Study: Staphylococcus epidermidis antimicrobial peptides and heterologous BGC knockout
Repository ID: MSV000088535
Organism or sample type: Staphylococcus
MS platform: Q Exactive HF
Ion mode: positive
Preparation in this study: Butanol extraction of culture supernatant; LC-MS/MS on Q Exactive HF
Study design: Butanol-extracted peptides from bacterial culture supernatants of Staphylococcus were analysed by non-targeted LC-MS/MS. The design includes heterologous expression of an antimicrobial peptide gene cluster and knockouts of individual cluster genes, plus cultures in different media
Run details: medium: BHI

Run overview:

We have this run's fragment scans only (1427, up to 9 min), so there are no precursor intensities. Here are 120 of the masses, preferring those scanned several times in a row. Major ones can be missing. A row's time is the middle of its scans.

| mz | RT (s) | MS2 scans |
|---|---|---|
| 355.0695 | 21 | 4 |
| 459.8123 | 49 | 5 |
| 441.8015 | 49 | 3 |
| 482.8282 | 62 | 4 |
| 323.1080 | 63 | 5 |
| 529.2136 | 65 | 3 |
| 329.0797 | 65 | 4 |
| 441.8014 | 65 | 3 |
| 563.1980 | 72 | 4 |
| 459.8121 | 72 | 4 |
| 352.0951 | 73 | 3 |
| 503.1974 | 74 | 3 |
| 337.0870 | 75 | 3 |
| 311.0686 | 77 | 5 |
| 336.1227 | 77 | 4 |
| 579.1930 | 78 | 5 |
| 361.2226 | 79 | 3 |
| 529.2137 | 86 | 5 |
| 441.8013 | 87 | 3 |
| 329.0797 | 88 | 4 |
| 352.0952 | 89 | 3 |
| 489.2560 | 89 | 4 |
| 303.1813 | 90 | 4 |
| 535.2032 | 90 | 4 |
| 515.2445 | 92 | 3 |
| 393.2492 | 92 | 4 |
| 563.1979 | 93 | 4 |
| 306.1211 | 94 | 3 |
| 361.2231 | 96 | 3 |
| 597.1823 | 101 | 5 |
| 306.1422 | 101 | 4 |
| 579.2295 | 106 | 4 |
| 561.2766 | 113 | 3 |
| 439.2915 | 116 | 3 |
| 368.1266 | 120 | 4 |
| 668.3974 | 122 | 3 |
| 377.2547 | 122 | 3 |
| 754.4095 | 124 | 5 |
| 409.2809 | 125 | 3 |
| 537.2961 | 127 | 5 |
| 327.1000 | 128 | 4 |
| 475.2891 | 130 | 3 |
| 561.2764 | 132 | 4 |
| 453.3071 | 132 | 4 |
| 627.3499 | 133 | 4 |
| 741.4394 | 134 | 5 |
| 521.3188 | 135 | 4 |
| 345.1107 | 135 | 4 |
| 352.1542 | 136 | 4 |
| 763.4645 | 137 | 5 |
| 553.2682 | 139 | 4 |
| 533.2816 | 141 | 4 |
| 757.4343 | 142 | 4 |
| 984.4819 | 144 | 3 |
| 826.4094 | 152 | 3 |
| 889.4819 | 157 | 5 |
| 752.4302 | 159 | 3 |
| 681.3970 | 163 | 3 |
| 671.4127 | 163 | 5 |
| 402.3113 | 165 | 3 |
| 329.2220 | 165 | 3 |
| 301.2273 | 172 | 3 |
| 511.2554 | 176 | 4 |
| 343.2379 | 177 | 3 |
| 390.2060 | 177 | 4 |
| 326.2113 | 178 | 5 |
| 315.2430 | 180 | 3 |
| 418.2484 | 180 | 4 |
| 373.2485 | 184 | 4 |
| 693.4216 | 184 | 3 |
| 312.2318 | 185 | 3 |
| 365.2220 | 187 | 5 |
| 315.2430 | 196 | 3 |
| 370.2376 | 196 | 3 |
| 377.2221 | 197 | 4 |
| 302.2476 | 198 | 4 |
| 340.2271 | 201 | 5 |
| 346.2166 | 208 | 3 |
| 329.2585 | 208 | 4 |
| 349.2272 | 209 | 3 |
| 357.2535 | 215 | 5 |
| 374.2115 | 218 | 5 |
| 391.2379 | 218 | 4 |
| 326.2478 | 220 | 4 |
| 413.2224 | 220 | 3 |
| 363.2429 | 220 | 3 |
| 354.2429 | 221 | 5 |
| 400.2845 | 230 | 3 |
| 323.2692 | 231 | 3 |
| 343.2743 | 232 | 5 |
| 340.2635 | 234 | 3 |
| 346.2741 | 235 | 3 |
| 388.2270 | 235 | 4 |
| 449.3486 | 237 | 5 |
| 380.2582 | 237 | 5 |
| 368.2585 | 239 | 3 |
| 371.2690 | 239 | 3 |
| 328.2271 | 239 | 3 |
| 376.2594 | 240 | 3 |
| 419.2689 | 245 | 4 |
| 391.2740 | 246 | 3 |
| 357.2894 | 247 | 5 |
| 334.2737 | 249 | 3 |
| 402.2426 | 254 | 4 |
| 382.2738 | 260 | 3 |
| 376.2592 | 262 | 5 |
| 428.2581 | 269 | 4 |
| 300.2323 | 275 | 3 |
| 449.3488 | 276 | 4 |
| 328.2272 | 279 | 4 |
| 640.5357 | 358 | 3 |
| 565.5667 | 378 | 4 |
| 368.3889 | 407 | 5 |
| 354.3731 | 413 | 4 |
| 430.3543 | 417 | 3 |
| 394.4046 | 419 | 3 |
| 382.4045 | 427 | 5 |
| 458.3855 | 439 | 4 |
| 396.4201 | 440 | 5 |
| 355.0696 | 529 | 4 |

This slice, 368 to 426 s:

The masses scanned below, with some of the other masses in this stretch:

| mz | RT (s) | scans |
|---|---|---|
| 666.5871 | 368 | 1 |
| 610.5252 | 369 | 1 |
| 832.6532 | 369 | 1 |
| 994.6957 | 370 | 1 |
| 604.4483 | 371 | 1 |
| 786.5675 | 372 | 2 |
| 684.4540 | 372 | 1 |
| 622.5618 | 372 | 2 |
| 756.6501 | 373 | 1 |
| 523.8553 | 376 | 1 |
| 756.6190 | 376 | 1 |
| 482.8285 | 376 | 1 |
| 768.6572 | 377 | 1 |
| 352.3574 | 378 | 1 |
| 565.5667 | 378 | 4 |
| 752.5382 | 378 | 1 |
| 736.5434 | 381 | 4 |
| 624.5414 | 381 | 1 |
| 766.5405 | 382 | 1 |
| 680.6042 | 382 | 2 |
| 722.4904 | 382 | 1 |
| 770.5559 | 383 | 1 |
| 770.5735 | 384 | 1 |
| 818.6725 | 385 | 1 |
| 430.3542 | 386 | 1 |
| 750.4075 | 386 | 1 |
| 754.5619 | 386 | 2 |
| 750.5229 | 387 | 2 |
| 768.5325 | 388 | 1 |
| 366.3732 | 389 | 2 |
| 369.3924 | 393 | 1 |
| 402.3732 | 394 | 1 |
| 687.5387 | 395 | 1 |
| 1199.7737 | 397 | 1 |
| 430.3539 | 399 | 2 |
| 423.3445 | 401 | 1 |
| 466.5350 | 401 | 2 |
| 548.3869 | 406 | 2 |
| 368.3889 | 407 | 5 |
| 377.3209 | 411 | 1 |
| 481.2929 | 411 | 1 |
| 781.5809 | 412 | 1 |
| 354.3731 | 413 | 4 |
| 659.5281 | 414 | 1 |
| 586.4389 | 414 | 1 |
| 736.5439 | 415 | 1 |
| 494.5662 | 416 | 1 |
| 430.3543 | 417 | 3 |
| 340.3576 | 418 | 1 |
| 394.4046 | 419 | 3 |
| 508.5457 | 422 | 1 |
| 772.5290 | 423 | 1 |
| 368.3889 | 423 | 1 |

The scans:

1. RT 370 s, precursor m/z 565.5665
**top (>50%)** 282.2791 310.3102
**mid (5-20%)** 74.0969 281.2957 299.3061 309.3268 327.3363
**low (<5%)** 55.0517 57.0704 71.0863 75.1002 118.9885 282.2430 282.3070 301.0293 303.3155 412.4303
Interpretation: Composition C36H73N2O2+; not identified further. (p = 1.00).
Peak assignments: 74.0969: C4H12N+ | 281.2957: C18H37N2+ | 282.2791: C18H36NO+ | 299.3061: C18H39N2O+ | 309.3268: C20H41N2+

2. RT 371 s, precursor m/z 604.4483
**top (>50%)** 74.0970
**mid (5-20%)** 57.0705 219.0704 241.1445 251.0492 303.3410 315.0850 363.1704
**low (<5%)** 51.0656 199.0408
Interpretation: Fragments with one fitting formula: 74.0970 C4H12N+, 57.0705 C4H9+. No confident formula. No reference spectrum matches.

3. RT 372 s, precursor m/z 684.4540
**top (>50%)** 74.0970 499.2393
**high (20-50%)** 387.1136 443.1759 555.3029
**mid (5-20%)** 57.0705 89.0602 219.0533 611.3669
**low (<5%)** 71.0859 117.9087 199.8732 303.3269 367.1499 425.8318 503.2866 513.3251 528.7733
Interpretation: Fragments with one fitting formula: 89.0602 C4H9O2+, 74.0970 C4H12N+, 57.0705 C4H9+. No confident formula. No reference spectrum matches.

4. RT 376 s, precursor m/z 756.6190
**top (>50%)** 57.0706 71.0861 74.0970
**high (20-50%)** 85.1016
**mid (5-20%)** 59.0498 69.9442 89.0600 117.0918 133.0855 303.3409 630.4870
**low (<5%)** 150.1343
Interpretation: Best ion formula, uncertain: C40H86NO11+. The call may need more than this one scan. (p = 0.58).
Peak assignments: 57.0706: C4H9+ | 59.0498: C3H7O+ | 71.0861: C5H11+ | 85.1016: C6H13+ | 117.0918: C6H13O2+

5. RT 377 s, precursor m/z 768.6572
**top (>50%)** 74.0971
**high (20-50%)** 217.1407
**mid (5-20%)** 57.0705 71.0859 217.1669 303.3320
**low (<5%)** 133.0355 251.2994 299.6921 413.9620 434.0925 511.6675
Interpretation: Fragments with one fitting formula: 74.0971 C4H12N+, 71.0859 C5H11+, 57.0705 C4H9+. No confident formula. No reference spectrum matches.

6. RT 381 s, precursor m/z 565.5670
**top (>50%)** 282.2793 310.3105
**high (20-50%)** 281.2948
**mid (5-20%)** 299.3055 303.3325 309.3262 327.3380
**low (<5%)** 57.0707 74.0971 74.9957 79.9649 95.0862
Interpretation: [M+H]+ of C36H72N2O2; probably N-[2-(hexadecanoylamino)ethyl]octadecanamide, CCCCCCCCCCCCCCCCCC(=O)NCCNC(=O)CCCCCCCCCCCCCCC or a near isomer. (p = 0.73).
Peak assignments: 74.0971: C4H12N+ | 282.2793: C18H36NO+ | 299.3055: C18H39N2O+ | 310.3105: C20H40NO+ | 327.3380: C20H43N2O+

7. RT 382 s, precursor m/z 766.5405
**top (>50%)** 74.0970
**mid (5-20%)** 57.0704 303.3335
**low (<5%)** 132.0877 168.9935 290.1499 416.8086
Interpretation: Fragments with one fitting formula: 74.0970 C4H12N+, 57.0704 C4H9+. No confident formula. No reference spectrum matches.

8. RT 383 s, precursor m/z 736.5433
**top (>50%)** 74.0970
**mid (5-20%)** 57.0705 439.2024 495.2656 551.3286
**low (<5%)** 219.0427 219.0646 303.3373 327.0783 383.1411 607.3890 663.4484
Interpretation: Fragments with one fitting formula: 74.0970 C4H12N+, 57.0705 C4H9+. No confident formula. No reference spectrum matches.

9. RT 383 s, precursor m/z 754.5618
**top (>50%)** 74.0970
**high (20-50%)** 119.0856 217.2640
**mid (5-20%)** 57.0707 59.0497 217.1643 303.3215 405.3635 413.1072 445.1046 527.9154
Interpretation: Fragments with one fitting formula: 119.0856 C9H11+, 74.0970 C4H12N+, 59.0497 C3H7O+. No confident formula. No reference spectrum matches.

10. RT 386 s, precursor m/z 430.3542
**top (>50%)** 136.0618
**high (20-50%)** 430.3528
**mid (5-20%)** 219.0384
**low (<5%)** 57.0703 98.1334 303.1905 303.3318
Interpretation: Fragments with one fitting formula: 136.0618 C5H6N5+. Possible markers: 136.0618 (protonated adenine). Ranked ion formulas (unconfirmed): C25H44N5O+, score 0.38. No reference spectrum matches.

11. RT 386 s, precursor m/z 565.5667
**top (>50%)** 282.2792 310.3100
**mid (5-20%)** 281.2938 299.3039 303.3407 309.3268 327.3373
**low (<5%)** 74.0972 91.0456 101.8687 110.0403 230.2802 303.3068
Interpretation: Composition C36H73N2O2+; not identified further. (p = 1.00). Class: Fatty Acyls.
Peak assignments: 74.0972: C4H12N+ | 282.2792: C18H36NO+ | 309.3268: C20H41N2+ | 327.3373: C20H43N2O+

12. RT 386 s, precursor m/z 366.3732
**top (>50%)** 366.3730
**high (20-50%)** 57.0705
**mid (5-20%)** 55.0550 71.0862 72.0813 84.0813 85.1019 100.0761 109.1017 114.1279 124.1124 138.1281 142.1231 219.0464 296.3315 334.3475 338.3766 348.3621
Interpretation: Best ion formula, uncertain: C24H48NO+. (p = 0.81).
Peak assignments: 55.0550: C4H7+ | 57.0705: C4H9+ | 71.0862: C5H11+ | 72.0813: C4H10N+ | 84.0813: C5H10N+ | 85.1019: C6H13+ | 100.0761: C5H10NO+ | 109.1017: C8H13+ | 114.1279: C7H16N+ | 124.1124: C8H14N+ | 138.1281: C9H16N+ | 142.1231: C8H16NO+ | 296.3315: C20H42N+ | 334.3475: C23H44N+ | 366.3730: C24H48NO+ precursor

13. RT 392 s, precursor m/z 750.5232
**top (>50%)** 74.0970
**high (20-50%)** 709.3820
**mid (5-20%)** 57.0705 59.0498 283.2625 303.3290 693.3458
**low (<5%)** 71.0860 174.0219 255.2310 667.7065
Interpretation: Fragments with one fitting formula: 74.0970 C4H12N+, 59.0498 C3H7O+, 57.0705 C4H9+. No confident formula. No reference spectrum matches.

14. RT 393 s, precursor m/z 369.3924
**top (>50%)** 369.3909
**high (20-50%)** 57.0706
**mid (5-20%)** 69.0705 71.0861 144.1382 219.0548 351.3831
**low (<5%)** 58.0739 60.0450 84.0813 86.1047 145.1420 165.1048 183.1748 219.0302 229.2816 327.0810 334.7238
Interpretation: C24H50NO+; most likely C24H49NO as [M+H]+. No structure assigned. The selected precursor is its M+1 isotope peak. (p = 0.70)

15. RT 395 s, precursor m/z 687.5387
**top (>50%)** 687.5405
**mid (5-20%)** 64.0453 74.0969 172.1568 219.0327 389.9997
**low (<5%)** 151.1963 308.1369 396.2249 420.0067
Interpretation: Best ion formula, uncertain: C37H76NaO9+. This ion alone may not settle the call.

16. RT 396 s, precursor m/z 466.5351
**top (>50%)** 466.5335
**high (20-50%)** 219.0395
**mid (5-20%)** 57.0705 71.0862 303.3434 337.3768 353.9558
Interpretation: Composition C32H68N+; not identified further. A better scan would help confirm this.

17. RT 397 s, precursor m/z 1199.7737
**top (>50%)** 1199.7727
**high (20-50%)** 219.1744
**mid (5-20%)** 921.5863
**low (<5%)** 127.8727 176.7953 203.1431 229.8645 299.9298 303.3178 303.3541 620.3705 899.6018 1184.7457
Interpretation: Best structure, with high confidence: Antioxidant 1010, CC(C)(C)c1cc(CCC(=O)OCC(COC(=O)CCc2cc(C(C)(C)C)c(O)c(C(C)(C)C)c2)(COC(=O)CCc2cc(C(C)(C)C)c(O)c(C(C)(C)C)c2)COC(=O)CCc2cc(C(C)(C)C)c(O)c(C(C)(C)C)c2)cc(C(C)(C)C)c1O (C73H108O12, [M+Na]+). (p = 0.92).
Peak assignments: 203.1431: C14H19O+ | 219.1744: C15H23O+ (*Cc1cc(C(C)(C)C)c(O)c(C(C)(C)C)c1) | 921.5863: C56H82NaO9+ | 1199.7727: C73H108NaO12+ precursor
Ranked candidates for C73H108O12 [M+Na]+: Antioxidant 1010, CC(C)(C)c1cc(CCC(=O)OCC(COC(=O)CCc2cc(C(C)(C)C)c(O)c(C(C)(C)C)c2)(COC(=O)CCc2cc(C(C)(C)C)c(O)c(C(C)(C)C)c2)COC(=O)CCc2cc(C(C)(C)C)c(O)c(C(C)(C)C)c2)cc(C(C)(C)C)c1O: 0.92 | something else: 0.08

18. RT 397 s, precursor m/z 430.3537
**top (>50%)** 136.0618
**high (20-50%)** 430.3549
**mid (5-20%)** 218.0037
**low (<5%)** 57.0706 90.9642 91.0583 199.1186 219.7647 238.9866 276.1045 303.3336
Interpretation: Fragments with one fitting formula: 136.0618 C5H6N5+. Possible markers: 136.0618 (protonated adenine). Ranked ion formulas (unconfirmed): C25H44N5O+, score 0.10. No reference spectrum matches.

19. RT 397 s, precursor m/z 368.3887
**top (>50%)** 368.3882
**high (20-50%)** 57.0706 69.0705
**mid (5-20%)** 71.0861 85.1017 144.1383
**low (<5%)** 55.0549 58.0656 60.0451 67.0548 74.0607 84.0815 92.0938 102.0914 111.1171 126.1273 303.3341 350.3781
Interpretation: C24H50NO+; most likely C24H49NO as [M+H]+. No structure assigned. (p = 0.77).
Peak assignments: 55.0549: C4H7+ | 57.0706: C4H9+ | 58.0656: C3H8N+ | 60.0451: C2H6NO+ | 67.0548: C5H7+ | 69.0705: C5H9+ | 71.0861: C5H11+ | 74.0607: C3H8NO+ | 84.0815: C5H10N+ | 85.1017: C6H13+ | 111.1171: C8H15+ | 126.1273: C8H16N+ | 144.1383: C8H18NO+ | 350.3781: C24H48N+ | 368.3882: C24H50NO+ precursor

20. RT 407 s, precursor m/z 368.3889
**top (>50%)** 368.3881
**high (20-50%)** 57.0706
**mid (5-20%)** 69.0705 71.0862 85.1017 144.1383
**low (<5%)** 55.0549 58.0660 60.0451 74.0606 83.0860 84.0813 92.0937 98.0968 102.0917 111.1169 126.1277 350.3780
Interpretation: C24H50NO+; most likely C24H49NO as [M+H]+. No structure assigned. (p = 0.78).
Peak assignments: 55.0549: C4H7+ | 57.0706: C4H9+ | 58.0660: C3H8N+ | 60.0451: C2H6NO+ | 69.0705: C5H9+ | 71.0862: C5H11+ | 74.0606: C3H8NO+ | 84.0813: C5H10N+ | 85.1017: C6H13+ | 98.0968: C6H12N+ | 102.0917: C5H12NO+ | 126.1277: C8H16N+ | 144.1383: C8H18NO+ | 368.3881: C24H50NO+ precursor

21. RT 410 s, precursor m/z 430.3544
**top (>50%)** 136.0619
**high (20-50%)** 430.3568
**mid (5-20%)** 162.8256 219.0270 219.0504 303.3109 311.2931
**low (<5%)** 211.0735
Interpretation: Fragments with one fitting formula: 136.0619 C5H6N5+. Possible markers: 136.0619 (protonated adenine). Ranked ion formulas (unconfirmed): C25H44N5O+, score 0.22. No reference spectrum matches.

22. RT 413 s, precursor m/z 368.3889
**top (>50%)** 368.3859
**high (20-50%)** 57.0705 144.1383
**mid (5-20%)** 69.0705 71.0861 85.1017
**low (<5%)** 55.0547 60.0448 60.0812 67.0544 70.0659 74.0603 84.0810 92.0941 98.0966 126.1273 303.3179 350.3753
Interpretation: Fragments with one fitting formula: 144.1383 C8H18NO+, 98.0966 C6H12N+, 85.1017 C6H13+, 84.0810 C5H10N+, 74.0603 C3H8NO+, 71.0861 C5H11+, 69.0705 C5H9+, 60.0812 C3H10N+, 60.0448 C2H6NO+, 55.0547 C4H7+. No confident formula. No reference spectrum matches.

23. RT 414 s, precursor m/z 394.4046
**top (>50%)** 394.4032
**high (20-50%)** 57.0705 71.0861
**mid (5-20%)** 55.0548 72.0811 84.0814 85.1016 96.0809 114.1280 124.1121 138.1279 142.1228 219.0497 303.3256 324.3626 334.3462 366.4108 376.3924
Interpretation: C26H52NO+; most likely C26H51NO as [M+H]+. No structure assigned. (p = 0.80).
Peak assignments: 55.0548: C4H7+ | 57.0705: C4H9+ | 71.0861: C5H11+ | 72.0811: C4H10N+ | 84.0814: C5H10N+ | 85.1016: C6H13+ | 96.0809: C6H10N+ | 114.1280: C7H16N+ | 124.1121: C8H14N+ | 138.1279: C9H16N+ | 142.1228: C8H16NO+ | 324.3626: C22H46N+ | 366.4108: C25H52N+ | 394.4032: C26H52NO+ precursor

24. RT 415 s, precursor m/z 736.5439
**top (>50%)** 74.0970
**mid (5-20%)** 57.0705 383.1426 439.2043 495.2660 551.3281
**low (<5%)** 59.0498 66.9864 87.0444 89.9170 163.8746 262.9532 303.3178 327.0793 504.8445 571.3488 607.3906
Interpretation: Fragments with one fitting formula: 74.0970 C4H12N+, 57.0705 C4H9+. No confident formula. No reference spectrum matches.

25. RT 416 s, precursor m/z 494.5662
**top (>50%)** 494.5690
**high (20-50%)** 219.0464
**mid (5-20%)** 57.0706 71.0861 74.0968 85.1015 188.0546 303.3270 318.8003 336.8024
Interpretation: Composition C34H72N+; not identified further.

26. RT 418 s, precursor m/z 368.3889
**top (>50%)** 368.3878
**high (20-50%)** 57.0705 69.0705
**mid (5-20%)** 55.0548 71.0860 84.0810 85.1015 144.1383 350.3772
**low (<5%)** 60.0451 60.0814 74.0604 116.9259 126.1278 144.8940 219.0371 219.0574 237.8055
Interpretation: C24H50NO+; most likely C24H49NO as [M+H]+. No structure assigned. (p = 0.77).
Peak assignments: 55.0548: C4H7+ | 57.0705: C4H9+ | 60.0451: C2H6NO+ | 60.0814: C3H10N+ | 69.0705: C5H9+ | 71.0860: C5H11+ | 74.0604: C3H8NO+ | 84.0810: C5H10N+ | 85.1015: C6H13+ | 126.1278: C8H16N+ | 144.1383: C8H18NO+ | 368.3878: C24H50NO+ precursor

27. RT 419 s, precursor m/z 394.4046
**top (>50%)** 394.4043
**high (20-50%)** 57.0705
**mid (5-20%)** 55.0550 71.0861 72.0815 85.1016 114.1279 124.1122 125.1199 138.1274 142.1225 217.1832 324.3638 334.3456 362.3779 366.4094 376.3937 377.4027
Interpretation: C26H52NO+; most likely C26H51NO as [M+H]+. No structure assigned. (p = 0.81).
Peak assignments: 55.0550: C4H7+ | 57.0705: C4H9+ | 71.0861: C5H11+ | 72.0815: C4H10N+ | 85.1016: C6H13+ | 114.1279: C7H16N+ | 124.1122: C8H14N+ | 138.1274: C9H16N+ | 142.1225: C8H16NO+ | 324.3638: C22H46N+ | 366.4094: C25H52N+ | 376.3937: C26H50N+ | 394.4043: C26H52NO+ precursor

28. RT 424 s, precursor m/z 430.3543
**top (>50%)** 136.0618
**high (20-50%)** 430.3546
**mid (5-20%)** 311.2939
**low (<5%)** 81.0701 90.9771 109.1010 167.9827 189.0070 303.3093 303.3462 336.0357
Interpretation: Fragments with one fitting formula: 136.0618 C5H6N5+. Possible markers: 136.0618 (protonated adenine). Ranked ion formulas (unconfirmed): C25H44N5O+, score 0.35. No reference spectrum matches.

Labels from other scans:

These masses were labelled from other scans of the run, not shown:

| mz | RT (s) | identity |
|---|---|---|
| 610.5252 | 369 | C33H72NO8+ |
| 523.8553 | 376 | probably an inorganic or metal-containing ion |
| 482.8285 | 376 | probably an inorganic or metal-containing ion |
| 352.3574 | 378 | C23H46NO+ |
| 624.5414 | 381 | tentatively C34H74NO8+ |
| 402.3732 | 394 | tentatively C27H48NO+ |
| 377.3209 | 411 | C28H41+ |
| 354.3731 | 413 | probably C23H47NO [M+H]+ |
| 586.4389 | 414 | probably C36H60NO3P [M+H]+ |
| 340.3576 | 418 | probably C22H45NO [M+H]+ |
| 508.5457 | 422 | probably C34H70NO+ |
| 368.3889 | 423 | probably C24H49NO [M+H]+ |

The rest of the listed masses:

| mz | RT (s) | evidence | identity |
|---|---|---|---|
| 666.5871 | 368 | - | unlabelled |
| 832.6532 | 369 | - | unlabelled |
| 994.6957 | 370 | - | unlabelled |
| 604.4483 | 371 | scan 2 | unlabelled |
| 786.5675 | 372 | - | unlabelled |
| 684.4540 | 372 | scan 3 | unlabelled |
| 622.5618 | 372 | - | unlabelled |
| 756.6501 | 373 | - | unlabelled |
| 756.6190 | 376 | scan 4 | tentatively C40H86NO11+ |
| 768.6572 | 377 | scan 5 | unlabelled |
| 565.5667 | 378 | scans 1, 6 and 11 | likely N-[2-(hexadecanoylamino)ethyl]octadecanamide or an isomer, C36H72N2O2 [M+H]+, usually a lab contaminant |
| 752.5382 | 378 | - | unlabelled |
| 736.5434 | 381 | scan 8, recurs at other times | unlabelled (perhaps background, or a peak's tail) |
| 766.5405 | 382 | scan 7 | unlabelled |
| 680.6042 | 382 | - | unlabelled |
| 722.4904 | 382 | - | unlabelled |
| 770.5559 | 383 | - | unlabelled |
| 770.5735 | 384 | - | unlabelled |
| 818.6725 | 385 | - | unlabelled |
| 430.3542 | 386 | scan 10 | unlabelled |
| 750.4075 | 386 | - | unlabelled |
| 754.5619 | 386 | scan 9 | unlabelled |
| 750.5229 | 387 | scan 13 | unlabelled |
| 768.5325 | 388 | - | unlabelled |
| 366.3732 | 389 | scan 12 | tentatively C24H48NO+ |
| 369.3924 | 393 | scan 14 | perhaps an isotope peak of C24H50NO+ |
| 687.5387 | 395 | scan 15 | tentatively C37H76NaO9+ |
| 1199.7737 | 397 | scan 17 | Antioxidant 1010, C73H108O12 [M+Na]+, usually a lab contaminant |
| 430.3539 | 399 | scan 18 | unlabelled |
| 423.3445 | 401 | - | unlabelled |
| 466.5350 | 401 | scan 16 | probably C32H68N+ |
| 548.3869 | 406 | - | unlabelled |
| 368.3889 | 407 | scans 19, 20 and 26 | probably C24H49NO [M+H]+ |
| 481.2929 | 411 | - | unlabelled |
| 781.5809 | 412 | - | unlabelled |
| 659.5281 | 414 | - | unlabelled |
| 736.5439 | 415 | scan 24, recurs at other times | unlabelled (perhaps background, or a peak's tail) |
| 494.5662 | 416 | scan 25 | probably C34H72N+ |
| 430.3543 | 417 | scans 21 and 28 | unlabelled |
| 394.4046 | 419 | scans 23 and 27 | probably C26H51NO [M+H]+ |
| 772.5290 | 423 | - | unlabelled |